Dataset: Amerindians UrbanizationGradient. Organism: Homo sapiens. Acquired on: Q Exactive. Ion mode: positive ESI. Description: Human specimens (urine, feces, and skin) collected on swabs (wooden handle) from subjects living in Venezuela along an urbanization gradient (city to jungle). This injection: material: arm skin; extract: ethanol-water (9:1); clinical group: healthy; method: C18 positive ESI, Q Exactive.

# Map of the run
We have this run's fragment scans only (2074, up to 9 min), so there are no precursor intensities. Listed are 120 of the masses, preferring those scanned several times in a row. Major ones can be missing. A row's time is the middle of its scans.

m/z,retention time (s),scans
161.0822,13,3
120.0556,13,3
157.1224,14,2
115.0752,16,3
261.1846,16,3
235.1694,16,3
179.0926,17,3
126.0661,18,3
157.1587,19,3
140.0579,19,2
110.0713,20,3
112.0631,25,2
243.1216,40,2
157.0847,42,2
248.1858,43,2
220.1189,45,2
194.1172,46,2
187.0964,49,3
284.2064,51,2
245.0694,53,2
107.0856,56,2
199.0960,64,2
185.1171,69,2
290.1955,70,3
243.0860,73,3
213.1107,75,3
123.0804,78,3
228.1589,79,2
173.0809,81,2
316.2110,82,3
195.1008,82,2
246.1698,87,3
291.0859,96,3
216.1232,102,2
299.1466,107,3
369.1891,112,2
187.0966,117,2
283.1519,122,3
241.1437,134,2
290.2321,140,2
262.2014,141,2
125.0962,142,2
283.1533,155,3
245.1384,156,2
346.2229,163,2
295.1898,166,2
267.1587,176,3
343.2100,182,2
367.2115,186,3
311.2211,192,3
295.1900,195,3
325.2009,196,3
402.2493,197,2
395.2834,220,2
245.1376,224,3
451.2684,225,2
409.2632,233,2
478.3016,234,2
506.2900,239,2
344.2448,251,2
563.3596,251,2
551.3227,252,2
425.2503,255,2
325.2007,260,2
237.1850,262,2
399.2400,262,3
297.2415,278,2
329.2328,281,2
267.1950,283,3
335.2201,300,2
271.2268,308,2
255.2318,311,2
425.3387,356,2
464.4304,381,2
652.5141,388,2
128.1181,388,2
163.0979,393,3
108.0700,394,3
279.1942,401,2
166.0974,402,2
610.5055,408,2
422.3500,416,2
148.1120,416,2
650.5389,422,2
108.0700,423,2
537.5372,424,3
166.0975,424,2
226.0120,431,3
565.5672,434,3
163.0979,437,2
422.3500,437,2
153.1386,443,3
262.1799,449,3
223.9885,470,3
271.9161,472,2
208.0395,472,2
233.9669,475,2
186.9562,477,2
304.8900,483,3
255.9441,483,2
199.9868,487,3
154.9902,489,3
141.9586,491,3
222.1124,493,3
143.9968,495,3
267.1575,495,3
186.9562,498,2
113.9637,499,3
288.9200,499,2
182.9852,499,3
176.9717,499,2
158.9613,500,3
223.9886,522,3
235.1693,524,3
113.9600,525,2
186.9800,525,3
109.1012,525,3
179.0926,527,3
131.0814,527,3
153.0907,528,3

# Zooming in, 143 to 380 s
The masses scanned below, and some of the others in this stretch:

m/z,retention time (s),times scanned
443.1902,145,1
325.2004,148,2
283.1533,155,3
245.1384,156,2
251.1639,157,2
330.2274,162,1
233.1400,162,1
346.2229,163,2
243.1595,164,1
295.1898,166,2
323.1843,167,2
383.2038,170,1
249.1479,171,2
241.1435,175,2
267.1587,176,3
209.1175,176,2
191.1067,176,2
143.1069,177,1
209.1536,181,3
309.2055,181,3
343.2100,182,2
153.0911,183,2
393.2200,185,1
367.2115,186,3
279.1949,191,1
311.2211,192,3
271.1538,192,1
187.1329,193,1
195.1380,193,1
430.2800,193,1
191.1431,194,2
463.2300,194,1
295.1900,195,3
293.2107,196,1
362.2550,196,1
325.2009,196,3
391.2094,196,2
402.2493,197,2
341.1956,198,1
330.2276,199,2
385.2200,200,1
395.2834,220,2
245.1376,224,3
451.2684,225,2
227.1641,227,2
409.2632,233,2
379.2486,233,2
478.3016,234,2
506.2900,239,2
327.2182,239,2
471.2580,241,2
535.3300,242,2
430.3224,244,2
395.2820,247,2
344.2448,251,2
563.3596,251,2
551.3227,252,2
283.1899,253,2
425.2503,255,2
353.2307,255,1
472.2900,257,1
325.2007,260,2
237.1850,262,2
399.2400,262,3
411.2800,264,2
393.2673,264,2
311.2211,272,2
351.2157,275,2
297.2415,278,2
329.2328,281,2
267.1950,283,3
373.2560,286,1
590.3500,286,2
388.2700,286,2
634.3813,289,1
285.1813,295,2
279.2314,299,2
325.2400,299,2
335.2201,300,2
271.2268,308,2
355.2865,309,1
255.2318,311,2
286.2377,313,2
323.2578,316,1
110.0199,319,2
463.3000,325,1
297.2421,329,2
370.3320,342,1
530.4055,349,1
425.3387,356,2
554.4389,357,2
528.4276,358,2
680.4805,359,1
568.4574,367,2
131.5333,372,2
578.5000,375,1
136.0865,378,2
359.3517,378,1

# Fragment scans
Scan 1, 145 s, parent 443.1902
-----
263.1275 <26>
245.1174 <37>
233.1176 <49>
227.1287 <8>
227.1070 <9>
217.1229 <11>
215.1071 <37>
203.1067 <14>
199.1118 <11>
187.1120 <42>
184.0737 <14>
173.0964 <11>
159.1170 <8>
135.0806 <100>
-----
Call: Likely formula C21H30O10 ([M+H]+, ion C21H31O10+). Likely class: Prenol lipids.
Annotated peaks:
- 159.1170 C12H15+
- 173.0964 C12H13O+
- 187.1120 C13H15O+
- 199.1118 C14H15O+
- 203.1067 C13H15O2+
- 215.1071 C14H15O2+
- 217.1229 C14H17O2+
- 227.1070 C15H15O2+
- 227.1287 C12H19O4+
- 233.1176 C14H17O3+
- 245.1174 C15H17O3+
- 263.1275 C15H19O4+
Possible structures for C21H30O10 [M+H]+ (probability):
- 0.08 CC(C=CC1(O)C(C)=CC(=O)CC1(C)COC1OC(CO)C(O)C(O)C1O)=CC(=O)O
- 0.05 CC(C=CC1(O)C(COC2OC(CO)C(O)C(O)C2O)=CC(=O)CC1(C)C)=CC(=O)O
- 0.87 something else

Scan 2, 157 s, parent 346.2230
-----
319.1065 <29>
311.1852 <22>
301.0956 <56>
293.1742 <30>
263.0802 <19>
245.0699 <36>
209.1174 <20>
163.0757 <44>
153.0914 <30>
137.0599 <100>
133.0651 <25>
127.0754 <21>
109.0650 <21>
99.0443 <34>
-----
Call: Likely formula C17H28O6 ([M+NH4]+, ion C17H32NO6+).
Annotated peaks:
- 99.0443 C5H7O2+
- 109.0650 C7H9O+
- 127.0754 C7H11O2+
- 133.0651 C9H9O+
- 137.0599 C8H9O2+
- 153.0914 C9H13O2+
- 163.0757 C10H11O2+
- 293.1742 C17H25O4+ (loss of 2 H2O + NH3)
- 311.1852 C17H27O5+ (loss of H2O + NH3)

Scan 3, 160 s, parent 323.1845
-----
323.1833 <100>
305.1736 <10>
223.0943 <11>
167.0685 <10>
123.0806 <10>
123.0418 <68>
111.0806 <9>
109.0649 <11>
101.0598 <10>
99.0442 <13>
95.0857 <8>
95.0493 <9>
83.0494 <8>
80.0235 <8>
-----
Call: Ion formula probably C18H27O5+. Another ion of the same compound would help confirm this.
Annotated peaks:
- 83.0494 C5H7O+
- 95.0493 C6H7O+
- 95.0857 C7H11+
- 99.0442 C5H7O2+
- 101.0598 C5H9O2+
- 109.0649 C7H9O+
- 111.0806 C7H11O+
- 305.1736 C18H25O4+ (loss of H2O)
- 323.1833 precursor

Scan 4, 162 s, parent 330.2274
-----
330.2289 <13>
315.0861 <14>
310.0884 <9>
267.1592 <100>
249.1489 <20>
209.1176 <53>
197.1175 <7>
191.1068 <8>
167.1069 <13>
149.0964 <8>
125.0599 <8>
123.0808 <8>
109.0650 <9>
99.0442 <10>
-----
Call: Likely formula C17H28O5 ([M+NH4]+, ion C17H32NO5+).
Annotated peaks:
- 99.0442 C5H7O2+
- 109.0650 C7H9O+
- 125.0599 C7H9O2+
- 167.1069 C10H15O2+
- 197.1175 C11H17O3+
- 249.1489 C15H21O3+
- 267.1592 C15H23O4+
- 330.2289 precursor
Possible structures for C17H28O5 [M+NH4]+ (probability):
- 0.22 Arteether, CCOC1OC2OC3(C)CCC4C(C)CCC(C1C)C24OO3
- 0.78 something else

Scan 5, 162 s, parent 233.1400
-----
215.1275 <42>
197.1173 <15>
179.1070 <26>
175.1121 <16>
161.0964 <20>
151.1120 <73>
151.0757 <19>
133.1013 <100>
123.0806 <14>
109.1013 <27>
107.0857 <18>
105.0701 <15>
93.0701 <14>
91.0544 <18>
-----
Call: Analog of Hydroxysebacic acid (O=C(O)CCCCCCC(O)CC(=O)O); mass difference +14.0157, +CH2. (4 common, 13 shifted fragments) Ion C11H21O5+, neutral C11H20O5. The link is tentative.
Annotated peaks:
- 91.0544 C7H7+
- 93.0701 C7H9+
- 105.0701 C8H9+
- 107.0857 C8H11+
- 109.1013 C8H13+
- 151.1120 C10H15O+
- 161.0964 C11H13O+
- 179.1070 C11H15O2+ (loss of 3 H2O)
- 197.1173 C11H17O3+ (loss of 2 H2O)
- 215.1275 C11H19O4+ (loss of H2O)

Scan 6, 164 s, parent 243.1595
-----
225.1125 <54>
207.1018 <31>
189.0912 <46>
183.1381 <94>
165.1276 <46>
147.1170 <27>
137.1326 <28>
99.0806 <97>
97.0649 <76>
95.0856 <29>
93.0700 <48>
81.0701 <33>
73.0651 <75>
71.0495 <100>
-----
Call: Likely formula C13H22O4 ([M+H]+, ion C13H23O4+).
Annotated peaks:
- 71.0495 C4H7O+
- 73.0651 C4H9O+
- 81.0701 C6H9+
- 93.0700 C7H9+
- 95.0856 C7H11+
- 97.0649 C6H9O+
- 99.0806 C6H11O+
- 137.1326 C10H17+
- 147.1170 C11H15+
- 165.1276 C11H17O+ (loss of C2H6O3)
- 183.1381 C11H19O2+ (loss of C2H4O2)

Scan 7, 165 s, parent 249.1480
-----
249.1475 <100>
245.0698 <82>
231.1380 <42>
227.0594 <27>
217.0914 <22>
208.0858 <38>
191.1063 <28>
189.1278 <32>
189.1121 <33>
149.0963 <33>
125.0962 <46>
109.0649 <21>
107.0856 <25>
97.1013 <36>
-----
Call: Composition C15H21O3+; not identified further.
Annotated peaks:
- 97.1013 C7H13+
- 107.0856 C8H11+
- 109.0649 C7H9O+
- 189.1278 C13H17O+ (loss of C2H4O2)
- 191.1063 C12H15O2+ (loss of C3H6O)
- 231.1380 C15H19O2+ (loss of H2O)
- 249.1475 precursor

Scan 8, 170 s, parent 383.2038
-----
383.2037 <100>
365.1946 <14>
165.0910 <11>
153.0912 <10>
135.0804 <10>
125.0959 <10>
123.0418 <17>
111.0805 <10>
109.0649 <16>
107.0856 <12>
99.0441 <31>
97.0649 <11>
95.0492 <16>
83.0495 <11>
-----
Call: Losses from the precursor: H2O to 365.1946. Small ions: 107.0856 C8H11+. Tentative formulas, best first: C18H32NaO7+ 0.22.

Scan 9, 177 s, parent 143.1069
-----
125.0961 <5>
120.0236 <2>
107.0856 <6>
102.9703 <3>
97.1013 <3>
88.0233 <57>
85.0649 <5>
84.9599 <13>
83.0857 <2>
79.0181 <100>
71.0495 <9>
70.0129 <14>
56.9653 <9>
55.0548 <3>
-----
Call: Likely formula C8H14O2 ([M+H]+, ion C8H15O2+). Some main peaks are unassigned, so the spectrum may be mixed.

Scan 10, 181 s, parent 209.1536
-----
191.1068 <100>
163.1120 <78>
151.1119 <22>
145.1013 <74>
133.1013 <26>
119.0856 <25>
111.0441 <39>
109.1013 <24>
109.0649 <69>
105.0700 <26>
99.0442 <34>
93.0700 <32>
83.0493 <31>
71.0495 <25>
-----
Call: Likely formula C13H20O2 ([M+H]+, ion C13H21O2+).
Annotated peaks:
- 71.0495 C4H7O+
- 83.0493 C5H7O+
- 93.0700 C7H9+
- 99.0442 C5H7O2+
- 105.0700 C8H9+
- 109.0649 C7H9O+
- 109.1013 C8H13+
- 111.0441 C6H7O2+ (loss of C7H14)
- 119.0856 C9H11+ (loss of C4H10O2)
- 145.1013 C11H13+
- 151.1119 C10H15O+ (loss of C3H6O)
- 163.1120 C11H15O+ (loss of C2H6O)

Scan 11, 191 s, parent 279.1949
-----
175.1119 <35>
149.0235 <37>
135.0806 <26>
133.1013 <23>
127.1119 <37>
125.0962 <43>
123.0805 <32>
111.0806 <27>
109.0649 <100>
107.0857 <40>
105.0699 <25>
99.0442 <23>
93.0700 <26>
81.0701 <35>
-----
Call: Composition C17H27O3+; not identified further.
Annotated peaks:
- 81.0701 C6H9+
- 93.0700 C7H9+
- 99.0442 C5H7O2+
- 105.0699 C8H9+
- 107.0857 C8H11+
- 109.0649 C7H9O+
- 111.0806 C7H11O+
- 127.1119 C8H15O+
- 175.1119 C12H15O+

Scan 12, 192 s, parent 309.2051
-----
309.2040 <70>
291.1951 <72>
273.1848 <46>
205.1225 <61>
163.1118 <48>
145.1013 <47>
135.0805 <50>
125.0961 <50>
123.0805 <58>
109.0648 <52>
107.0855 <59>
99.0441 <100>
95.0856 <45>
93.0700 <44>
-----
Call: Composition C18H29O4+; not identified further.
Annotated peaks:
- 93.0700 C7H9+
- 95.0856 C7H11+
- 99.0441 C5H7O2+
- 107.0855 C8H11+
- 109.0648 C7H9O+
- 145.1013 C11H13+
- 163.1118 C11H15O+
- 205.1225 C13H17O2+
- 273.1848 C18H25O2+ (loss of 2 H2O)
- 291.1951 C18H27O3+ (loss of H2O)
- 309.2040 precursor

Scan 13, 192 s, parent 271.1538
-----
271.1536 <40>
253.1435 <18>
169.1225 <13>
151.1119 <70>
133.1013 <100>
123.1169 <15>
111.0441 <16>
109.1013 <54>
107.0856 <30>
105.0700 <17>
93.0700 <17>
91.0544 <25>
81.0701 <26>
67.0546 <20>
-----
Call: Composition C14H23O5+; not identified further.
Annotated peaks:
- 67.0546 C5H7+
- 81.0701 C6H9+
- 91.0544 C7H7+
- 93.0700 C7H9+
- 105.0700 C8H9+
- 107.0856 C8H11+
- 109.1013 C8H13+
- 111.0441 C6H7O2+
- 123.1169 C9H15+
- 151.1119 C10H15O+
- 169.1225 C10H17O2+
- 253.1435 C14H21O4+ (loss of H2O)
- 271.1536 precursor

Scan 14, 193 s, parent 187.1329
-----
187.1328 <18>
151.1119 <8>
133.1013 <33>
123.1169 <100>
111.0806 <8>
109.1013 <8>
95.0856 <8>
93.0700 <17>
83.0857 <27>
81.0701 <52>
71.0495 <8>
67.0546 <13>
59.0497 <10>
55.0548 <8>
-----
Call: Likely formula C10H18O3 ([M+H]+, ion C10H19O3+).
Annotated peaks:
- 55.0548 C4H7+
- 59.0497 C3H7O+
- 67.0546 C5H7+
- 71.0495 C4H7O+
- 81.0701 C6H9+
- 83.0857 C6H11+
- 93.0700 C7H9+
- 95.0856 C7H11+ (loss of C3H8O3)
- 109.1013 C8H13+ (loss of C2H6O3)
- 111.0806 C7H11O+ (loss of C3H8O2)
- 123.1169 C9H15+ (loss of CH2O2 + H2O)
- 151.1119 C10H15O+ (loss of 2 H2O)
- 187.1328 precursor

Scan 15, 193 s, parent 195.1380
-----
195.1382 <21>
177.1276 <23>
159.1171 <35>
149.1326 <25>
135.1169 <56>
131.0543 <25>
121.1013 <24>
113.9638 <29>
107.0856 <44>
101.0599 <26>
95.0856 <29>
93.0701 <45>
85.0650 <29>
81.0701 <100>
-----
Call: Composition C12H19O2+; not identified further.
Annotated peaks:
- 81.0701 C6H9+
- 85.0650 C5H9O+
- 93.0701 C7H9+
- 95.0856 C7H11+
- 101.0599 C5H9O2+ (loss of C7H10)
- 107.0856 C8H11+ (loss of C4H8O2)
- 135.1169 C10H15+ (loss of C2H4O2)
- 149.1326 C11H17+ (loss of CH2O2)
- 159.1171 C12H15+ (loss of 2 H2O)
- 177.1276 C12H17O+ (loss of H2O)
- 195.1382 precursor

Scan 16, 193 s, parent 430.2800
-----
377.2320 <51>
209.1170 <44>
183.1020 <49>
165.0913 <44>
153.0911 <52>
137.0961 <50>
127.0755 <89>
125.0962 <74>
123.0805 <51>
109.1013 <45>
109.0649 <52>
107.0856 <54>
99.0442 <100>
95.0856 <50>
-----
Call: Likely formula C22H36O7 ([M+NH4]+, ion C22H40NO7+).
Annotated peaks:
- 95.0856 C7H11+
- 99.0442 C5H7O2+
- 107.0856 C8H11+
- 109.0649 C7H9O+
- 109.1013 C8H13+
- 127.0755 C7H11O2+
- 137.0961 C9H13O+
- 153.0911 C9H13O2+
- 165.0913 C10H13O2+
- 183.1020 C10H15O3+
- 209.1170 C12H17O3+
- 377.2320 C22H33O5+ (loss of 2 H2O + NH3)

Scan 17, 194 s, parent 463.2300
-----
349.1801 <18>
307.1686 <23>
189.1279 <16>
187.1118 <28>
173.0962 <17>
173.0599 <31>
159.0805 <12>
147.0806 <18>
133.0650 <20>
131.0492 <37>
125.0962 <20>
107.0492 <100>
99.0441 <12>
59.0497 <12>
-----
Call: Formula C25H34O8, ion [M+H]+. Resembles 2-[1,7-bis(4-hydroxyphenyl)heptan-3-yloxy]-6-(hydroxymethyl)oxane-3,4,5-triol (OCC1OC(OC(CCCCc2ccc(O)cc2)CCc2ccc(O)cc2)C(O)C(O)C1O) but not peak for peak; possibly an isomer. Belongs to Phenylpropanoids and polyketides / Diarylheptanoids.
Annotated peaks:
- 107.0492 C7H7O+
- 131.0492 C9H7O+
- 133.0650 C9H9O+
- 147.0806 C10H11O+
- 159.0805 C11H11O+
- 173.0599 C11H9O2+
- 173.0962 C12H13O+
- 187.1118 C13H15O+
- 189.1279 C13H17O+
- 349.1801 C23H25O3+

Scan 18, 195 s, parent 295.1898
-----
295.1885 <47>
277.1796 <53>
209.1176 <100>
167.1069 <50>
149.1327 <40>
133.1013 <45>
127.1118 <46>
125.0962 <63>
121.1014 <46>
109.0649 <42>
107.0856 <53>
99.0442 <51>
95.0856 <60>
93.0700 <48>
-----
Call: Composition C17H27O4+; not identified further.
Annotated peaks:
- 93.0700 C7H9+
- 95.0856 C7H11+
- 99.0442 C5H7O2+
- 107.0856 C8H11+
- 109.0649 C7H9O+
- 127.1118 C8H15O+
- 149.1327 C11H17+
- 167.1069 C10H15O2+
- 209.1176 C12H17O3+ (loss of C5H10O)
- 277.1796 C17H25O3+ (loss of H2O)
- 295.1885 precursor

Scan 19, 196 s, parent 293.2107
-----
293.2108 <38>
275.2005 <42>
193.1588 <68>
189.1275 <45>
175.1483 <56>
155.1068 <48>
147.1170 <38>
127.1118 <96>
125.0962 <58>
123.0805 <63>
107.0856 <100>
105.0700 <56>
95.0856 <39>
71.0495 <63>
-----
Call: Composition C18H29O3+; not identified further.
Annotated peaks:
- 71.0495 C4H7O+
- 95.0856 C7H11+
- 105.0700 C8H9+
- 107.0856 C8H11+
- 127.1118 C8H15O+
- 147.1170 C11H15+
- 155.1068 C9H15O2+
- 175.1483 C13H19+
- 189.1275 C13H17O+
- 193.1588 C13H21O+
- 275.2005 C18H27O2+ (loss of H2O)
- 293.2108 precursor

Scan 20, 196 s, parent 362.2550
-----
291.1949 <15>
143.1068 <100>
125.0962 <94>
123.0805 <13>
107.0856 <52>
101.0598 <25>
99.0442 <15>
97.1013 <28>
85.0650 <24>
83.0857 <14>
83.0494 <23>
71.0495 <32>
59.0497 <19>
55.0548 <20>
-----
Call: Likely formula C18H32O6 ([M+NH4]+, ion C18H36NO6+).
Annotated peaks:
- 55.0548 C4H7+
- 59.0497 C3H7O+
- 71.0495 C4H7O+
- 83.0494 C5H7O+
- 83.0857 C6H11+
- 85.0650 C5H9O+
- 97.1013 C7H13+
- 99.0442 C5H7O2+
- 101.0598 C5H9O2+
- 107.0856 C8H11+
- 143.1068 C8H15O2+
- 291.1949 C18H27O3+

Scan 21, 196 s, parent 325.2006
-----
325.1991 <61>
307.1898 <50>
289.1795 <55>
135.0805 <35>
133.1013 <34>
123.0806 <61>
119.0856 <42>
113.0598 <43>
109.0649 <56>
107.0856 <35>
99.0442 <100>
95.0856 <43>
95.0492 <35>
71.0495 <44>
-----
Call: Composition C18H29O5+; not identified further.
Annotated peaks:
- 71.0495 C4H7O+
- 95.0492 C6H7O+
- 95.0856 C7H11+
- 99.0442 C5H7O2+
- 107.0856 C8H11+
- 109.0649 C7H9O+
- 113.0598 C6H9O2+
- 119.0856 C9H11+
- 289.1795 C18H25O3+ (loss of 2 H2O)
- 307.1898 C18H27O4+ (loss of H2O)
- 325.1991 precursor

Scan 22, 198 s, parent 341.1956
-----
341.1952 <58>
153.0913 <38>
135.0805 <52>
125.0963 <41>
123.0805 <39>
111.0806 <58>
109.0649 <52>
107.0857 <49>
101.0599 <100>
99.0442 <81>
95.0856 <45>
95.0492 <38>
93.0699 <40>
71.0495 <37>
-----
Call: Composition C18H29O6+; not identified further.
Annotated peaks:
- 71.0495 C4H7O+
- 93.0699 C7H9+
- 95.0492 C6H7O+
- 95.0856 C7H11+
- 99.0442 C5H7O2+
- 101.0599 C5H9O2+
- 107.0857 C8H11+
- 109.0649 C7H9O+
- 111.0806 C7H11O+
- 153.0913 C9H13O2+
- 341.1952 precursor

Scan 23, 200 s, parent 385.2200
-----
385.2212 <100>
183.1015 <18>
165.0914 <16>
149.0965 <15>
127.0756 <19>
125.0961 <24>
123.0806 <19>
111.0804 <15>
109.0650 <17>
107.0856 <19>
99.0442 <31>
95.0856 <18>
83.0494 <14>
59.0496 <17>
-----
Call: Composition C20H33O7+; not identified further. Another ion of the same compound would help confirm this.
Annotated peaks:
- 59.0496 C3H7O+
- 83.0494 C5H7O+
- 95.0856 C7H11+
- 99.0442 C5H7O2+
- 107.0856 C8H11+
- 109.0650 C7H9O+
- 111.0804 C7H11O+
- 127.0756 C7H11O2+
- 165.0914 C10H13O2+
- 183.1015 C10H15O3+
- 385.2212 precursor

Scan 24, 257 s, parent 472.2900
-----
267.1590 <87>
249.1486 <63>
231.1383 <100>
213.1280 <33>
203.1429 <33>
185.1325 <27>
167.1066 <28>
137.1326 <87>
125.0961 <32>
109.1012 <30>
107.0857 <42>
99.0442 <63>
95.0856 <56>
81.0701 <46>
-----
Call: Likely formula C24H38O8 ([M+NH4]+, ion C24H42NO8+).
Annotated peaks:
- 81.0701 C6H9+
- 95.0856 C7H11+
- 99.0442 C5H7O2+
- 107.0857 C8H11+
- 109.1012 C8H13+
- 137.1326 C10H17+
- 167.1066 C10H15O2+
- 185.1325 C14H17+
- 203.1429 C14H19O+
- 213.1280 C15H17O+
- 231.1383 C15H19O2+
- 249.1486 C15H21O3+
- 267.1590 C15H23O4+

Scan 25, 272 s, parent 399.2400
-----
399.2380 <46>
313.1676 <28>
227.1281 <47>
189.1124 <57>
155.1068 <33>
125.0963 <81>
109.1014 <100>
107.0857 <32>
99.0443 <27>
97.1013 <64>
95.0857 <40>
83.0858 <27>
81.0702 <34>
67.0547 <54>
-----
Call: Composition C21H35O7+; not identified further.
Annotated peaks:
- 67.0547 C5H7+
- 81.0702 C6H9+
- 83.0858 C6H11+
- 95.0857 C7H11+
- 97.1013 C7H13+
- 99.0443 C5H7O2+
- 107.0857 C8H11+
- 109.1014 C8H13+
- 155.1068 C9H15O2+
- 189.1124 C9H17O4+
- 227.1281 C12H19O4+
- 399.2380 precursor

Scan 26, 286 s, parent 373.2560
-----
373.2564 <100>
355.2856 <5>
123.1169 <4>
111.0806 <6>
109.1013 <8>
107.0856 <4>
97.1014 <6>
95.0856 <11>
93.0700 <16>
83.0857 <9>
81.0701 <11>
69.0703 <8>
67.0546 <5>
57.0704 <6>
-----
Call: Likely formula C18H38O6 ([M+Na]+, ion C18H38NaO6+). Likely class: Organooxygen compounds. Another ion of the same compound would help confirm this.
Annotated peaks:
- 57.0704 C4H9+
- 67.0546 C5H7+
- 69.0703 C5H9+
- 81.0701 C6H9+
- 83.0857 C6H11+
- 93.0700 C7H9+
- 95.0856 C7H11+
- 97.1014 C7H13+
- 107.0856 C8H11+
- 109.1013 C8H13+
- 111.0806 C7H11O+
- 123.1169 C9H15+
- 373.2564 precursor

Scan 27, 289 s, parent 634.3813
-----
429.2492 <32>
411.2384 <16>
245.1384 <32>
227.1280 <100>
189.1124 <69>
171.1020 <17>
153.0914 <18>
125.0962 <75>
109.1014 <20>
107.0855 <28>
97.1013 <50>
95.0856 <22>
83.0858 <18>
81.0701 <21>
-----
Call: Likely formula C31H52O12 ([M+NH4]+, ion C31H56NO12+).
Annotated peaks:
- 81.0701 C6H9+
- 83.0858 C6H11+
- 95.0856 C7H11+
- 97.1013 C7H13+
- 107.0855 C8H11+
- 109.1014 C8H13+
- 153.0914 C9H13O2+
- 171.1020 C9H15O3+
- 189.1124 C9H17O4+
- 227.1280 C12H19O4+
- 245.1384 C12H21O5+
- 411.2384 C22H35O7+
- 429.2492 C22H37O8+

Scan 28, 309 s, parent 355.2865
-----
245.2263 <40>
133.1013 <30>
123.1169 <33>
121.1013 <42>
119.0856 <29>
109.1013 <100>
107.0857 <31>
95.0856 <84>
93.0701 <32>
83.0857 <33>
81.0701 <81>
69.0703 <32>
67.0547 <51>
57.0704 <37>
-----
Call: Composition C21H39O4+; not identified further.
Annotated peaks:
- 57.0704 C4H9+
- 67.0547 C5H7+
- 69.0703 C5H9+
- 81.0701 C6H9+
- 83.0857 C6H11+
- 93.0701 C7H9+
- 95.0856 C7H11+
- 107.0857 C8H11+
- 109.1013 C8H13+
- 119.0856 C9H11+
- 123.1169 C9H15+
- 245.2263 C18H29+

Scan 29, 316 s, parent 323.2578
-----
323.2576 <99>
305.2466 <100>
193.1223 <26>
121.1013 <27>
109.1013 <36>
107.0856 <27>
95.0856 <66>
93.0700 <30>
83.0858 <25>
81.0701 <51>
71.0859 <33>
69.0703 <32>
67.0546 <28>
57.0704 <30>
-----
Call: Level 3: related to FA 20:4, with +H2O (+18.0106 Da). 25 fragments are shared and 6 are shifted. Ion formula C20H35O3+. The formula is firmer than the structure.
Annotated peaks:
- 57.0704 C4H9+
- 67.0546 C5H7+
- 69.0703 C5H9+
- 71.0859 C5H11+
- 81.0701 C6H9+
- 83.0858 C6H11+
- 93.0700 C7H9+
- 95.0856 C7H11+
- 107.0856 C8H11+
- 109.1013 C8H13+
- 193.1223 C12H17O2+
- 305.2466 C20H33O2+ (loss of H2O)
- 323.2576 precursor

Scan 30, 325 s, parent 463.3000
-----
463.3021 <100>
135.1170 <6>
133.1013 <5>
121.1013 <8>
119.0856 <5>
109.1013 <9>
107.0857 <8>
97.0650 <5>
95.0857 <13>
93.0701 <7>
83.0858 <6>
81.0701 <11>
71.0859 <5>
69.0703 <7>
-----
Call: Likely formula C25H44O6 ([M+Na]+, ion C25H44NaO6+). Another ion of the same compound would help confirm this.
Annotated peaks:
- 69.0703 C5H9+
- 71.0859 C5H11+
- 81.0701 C6H9+
- 83.0858 C6H11+
- 93.0701 C7H9+
- 95.0857 C7H11+
- 97.0650 C6H9O+
- 107.0857 C8H11+
- 109.1013 C8H13+
- 119.0856 C9H11+
- 135.1170 C10H15+
- 463.3021 precursor

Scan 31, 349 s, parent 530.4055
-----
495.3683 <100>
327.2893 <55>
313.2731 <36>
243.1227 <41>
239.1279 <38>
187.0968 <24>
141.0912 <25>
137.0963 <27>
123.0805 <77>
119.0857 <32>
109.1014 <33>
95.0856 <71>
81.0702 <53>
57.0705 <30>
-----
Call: Likely formula C29H52O7 ([M+NH4]+, ion C29H56NO7+).
Annotated peaks:
- 57.0705 C4H9+
- 81.0702 C6H9+
- 95.0856 C7H11+
- 109.1014 C8H13+
- 119.0857 C9H11+
- 137.0963 C9H13O+
- 141.0912 C8H13O2+
- 187.0968 C9H15O4+
- 239.1279 C13H19O4+
- 243.1227 C12H19O5+
- 313.2731 C19H37O3+
- 327.2893 C20H39O3+
- 495.3683 C29H51O6+ (loss of H2O + NH3)

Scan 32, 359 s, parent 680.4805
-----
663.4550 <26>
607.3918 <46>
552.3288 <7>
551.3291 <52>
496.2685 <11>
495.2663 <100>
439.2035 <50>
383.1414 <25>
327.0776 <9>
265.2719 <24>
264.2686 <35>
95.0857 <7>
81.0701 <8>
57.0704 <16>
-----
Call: Composition C42H67NO4P+; not identified further. Likely class: Organic phosphoric acids and derivatives.
Annotated peaks:
- 57.0704 C4H9+
- 81.0701 C6H9+
- 95.0857 C7H11+
- 264.2686 C18H34N+
- 327.0776 C18H16O4P+
- 383.1414 C22H24O4P+
- 439.2035 C26H32O4P+
- 495.2663 C30H40O4P+
- 551.3291 C34H48O4P+
- 607.3918 C38H56O4P+ (loss of C4H11N)
- 663.4550 C42H64O4P+ (loss of NH3)

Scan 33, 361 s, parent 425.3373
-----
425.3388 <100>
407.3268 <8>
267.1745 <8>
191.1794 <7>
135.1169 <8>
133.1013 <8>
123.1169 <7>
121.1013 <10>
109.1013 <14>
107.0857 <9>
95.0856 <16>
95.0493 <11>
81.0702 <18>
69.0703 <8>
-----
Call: Best formula C24H44N2O4 as [M+H]+; not identified further.
Annotated peaks:
- 69.0703 C5H9+
- 81.0702 C6H9+
- 95.0493 C6H7O+
- 95.0856 C7H11+
- 107.0857 C8H11+
- 109.1013 C8H13+
- 123.1169 C9H15+
- 135.1169 C10H15+
- 191.1794 C14H23+
- 407.3268 C24H43N2O3+ (loss of H2O)
- 425.3388 precursor

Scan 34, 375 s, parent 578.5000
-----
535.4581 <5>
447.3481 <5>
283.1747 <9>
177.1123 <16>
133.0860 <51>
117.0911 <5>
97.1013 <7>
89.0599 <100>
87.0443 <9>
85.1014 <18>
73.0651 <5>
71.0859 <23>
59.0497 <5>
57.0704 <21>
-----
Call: Composition C32H68NO7+; not identified further. Another ion of the same compound would help confirm this.
Annotated peaks:
- 57.0704 C4H9+
- 59.0497 C3H7O+
- 71.0859 C5H11+
- 73.0651 C4H9O+
- 85.1014 C6H13+
- 87.0443 C4H7O2+
- 97.1013 C7H13+
- 117.0911 C6H13O2+
- 283.1747 C12H27O7+
- 535.4581 C30H63O7+ (loss of C2H5N)

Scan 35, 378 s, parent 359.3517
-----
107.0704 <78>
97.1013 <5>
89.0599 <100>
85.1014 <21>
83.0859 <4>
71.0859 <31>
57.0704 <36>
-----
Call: Likely formula C22H46O3 ([M+H]+, ion C22H47O3+). Likely class: Organooxygen compounds.
Annotated peaks:
- 57.0704 C4H9+
- 71.0859 C5H11+
- 83.0859 C6H11+
- 85.1014 C6H13+
- 97.1013 C7H13+
- 107.0704 C4H11O3+

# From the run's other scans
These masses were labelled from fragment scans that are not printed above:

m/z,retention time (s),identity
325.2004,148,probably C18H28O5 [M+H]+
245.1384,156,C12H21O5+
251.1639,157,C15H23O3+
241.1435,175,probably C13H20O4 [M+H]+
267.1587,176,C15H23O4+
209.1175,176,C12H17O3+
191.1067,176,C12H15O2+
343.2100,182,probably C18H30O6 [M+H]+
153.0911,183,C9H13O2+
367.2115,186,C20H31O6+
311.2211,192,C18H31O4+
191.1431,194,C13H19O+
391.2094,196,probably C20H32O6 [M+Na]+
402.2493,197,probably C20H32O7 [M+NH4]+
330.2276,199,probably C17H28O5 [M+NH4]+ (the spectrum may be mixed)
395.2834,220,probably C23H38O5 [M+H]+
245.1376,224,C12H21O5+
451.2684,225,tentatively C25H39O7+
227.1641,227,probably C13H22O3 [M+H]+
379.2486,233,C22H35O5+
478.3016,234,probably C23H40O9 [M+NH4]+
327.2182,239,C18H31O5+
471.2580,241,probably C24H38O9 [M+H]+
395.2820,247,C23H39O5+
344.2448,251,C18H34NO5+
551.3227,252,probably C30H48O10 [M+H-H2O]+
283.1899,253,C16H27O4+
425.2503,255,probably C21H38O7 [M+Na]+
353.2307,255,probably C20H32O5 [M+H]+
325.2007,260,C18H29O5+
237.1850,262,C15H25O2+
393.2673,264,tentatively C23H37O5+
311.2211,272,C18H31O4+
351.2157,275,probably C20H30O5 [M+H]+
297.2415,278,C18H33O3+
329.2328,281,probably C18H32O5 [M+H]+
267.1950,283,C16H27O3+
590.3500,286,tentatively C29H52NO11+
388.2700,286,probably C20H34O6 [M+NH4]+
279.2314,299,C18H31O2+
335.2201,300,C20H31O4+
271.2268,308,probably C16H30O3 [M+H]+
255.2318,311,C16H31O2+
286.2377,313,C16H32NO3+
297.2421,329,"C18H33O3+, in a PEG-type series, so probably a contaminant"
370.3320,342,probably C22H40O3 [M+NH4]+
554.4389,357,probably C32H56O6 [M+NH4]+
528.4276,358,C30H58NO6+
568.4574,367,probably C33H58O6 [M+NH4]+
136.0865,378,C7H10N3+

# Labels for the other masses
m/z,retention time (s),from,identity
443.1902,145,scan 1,probably C21H30O10 [M+H]+
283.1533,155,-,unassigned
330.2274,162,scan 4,probably C17H28O5 [M+NH4]+
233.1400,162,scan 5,C11H21O5+
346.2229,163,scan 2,probably C17H28O6 [M+NH4]+
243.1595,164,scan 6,probably C13H22O4 [M+H]+
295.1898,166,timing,probably [M+H-H2O]+ of the molecule that gives 330.2274 (C17H28O5)
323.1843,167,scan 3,tentatively C18H27O5+
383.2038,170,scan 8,unassigned
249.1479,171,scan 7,C15H21O3+
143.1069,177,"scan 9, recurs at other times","probably C8H14O2 [M+H]+ (the spectrum may be mixed) (perhaps background, or a peak's tail)"
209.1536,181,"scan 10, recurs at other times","probably C13H20O2 [M+H]+ (perhaps background, or a peak's tail)"
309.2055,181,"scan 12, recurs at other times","C18H29O4+ (perhaps background, or a peak's tail)"
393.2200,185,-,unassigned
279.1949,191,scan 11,C17H27O3+
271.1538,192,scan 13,C14H23O5+
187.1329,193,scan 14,probably C10H18O3 [M+H]+
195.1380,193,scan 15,C12H19O2+
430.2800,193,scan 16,probably C22H36O7 [M+NH4]+
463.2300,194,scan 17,"tentatively 2-[1,7-bis(4-hydroxyphenyl)heptan-3-yloxy]-6-(hydroxymethyl)oxane-3,4,5-triol or an isomer, C25H34O8 [M+H]+"
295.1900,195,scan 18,C17H27O4+
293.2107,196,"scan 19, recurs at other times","C18H29O3+ (perhaps background, or a peak's tail)"
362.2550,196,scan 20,probably C18H32O6 [M+NH4]+
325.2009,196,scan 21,C18H29O5+
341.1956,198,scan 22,C18H29O6+
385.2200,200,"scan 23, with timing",probably [M+H]+ of the molecule that gives 402.2493 (C20H32O7)
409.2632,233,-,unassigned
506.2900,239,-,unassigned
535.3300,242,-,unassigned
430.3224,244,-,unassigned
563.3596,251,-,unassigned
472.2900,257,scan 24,probably C24H38O8 [M+NH4]+
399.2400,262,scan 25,C21H35O7+
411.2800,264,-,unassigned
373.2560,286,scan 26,probably C18H38O6 [M+Na]+
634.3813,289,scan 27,probably C31H52O12 [M+NH4]+
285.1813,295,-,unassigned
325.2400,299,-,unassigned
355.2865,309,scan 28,C21H39O4+
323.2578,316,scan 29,C20H35O3+
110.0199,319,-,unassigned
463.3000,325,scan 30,probably C25H44O6 [M+Na]+
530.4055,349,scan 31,probably C29H52O7 [M+NH4]+
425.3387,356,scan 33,probably C24H44N2O4 [M+H]+
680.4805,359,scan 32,C42H67NO4P+
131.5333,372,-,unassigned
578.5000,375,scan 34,probably C32H68NO7+
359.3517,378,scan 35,probably C22H46O3 [M+H]+

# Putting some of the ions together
- At 162 s, 2 masses probably come from one molecule, C17H28O5: 330.2274 [M+NH4]+ and 295.1898 [M+H-H2O]+.
- At 197 s, 2 masses probably come from one molecule, C20H32O7: 402.2493 [M+NH4]+ and 385.2200 [M+H]+.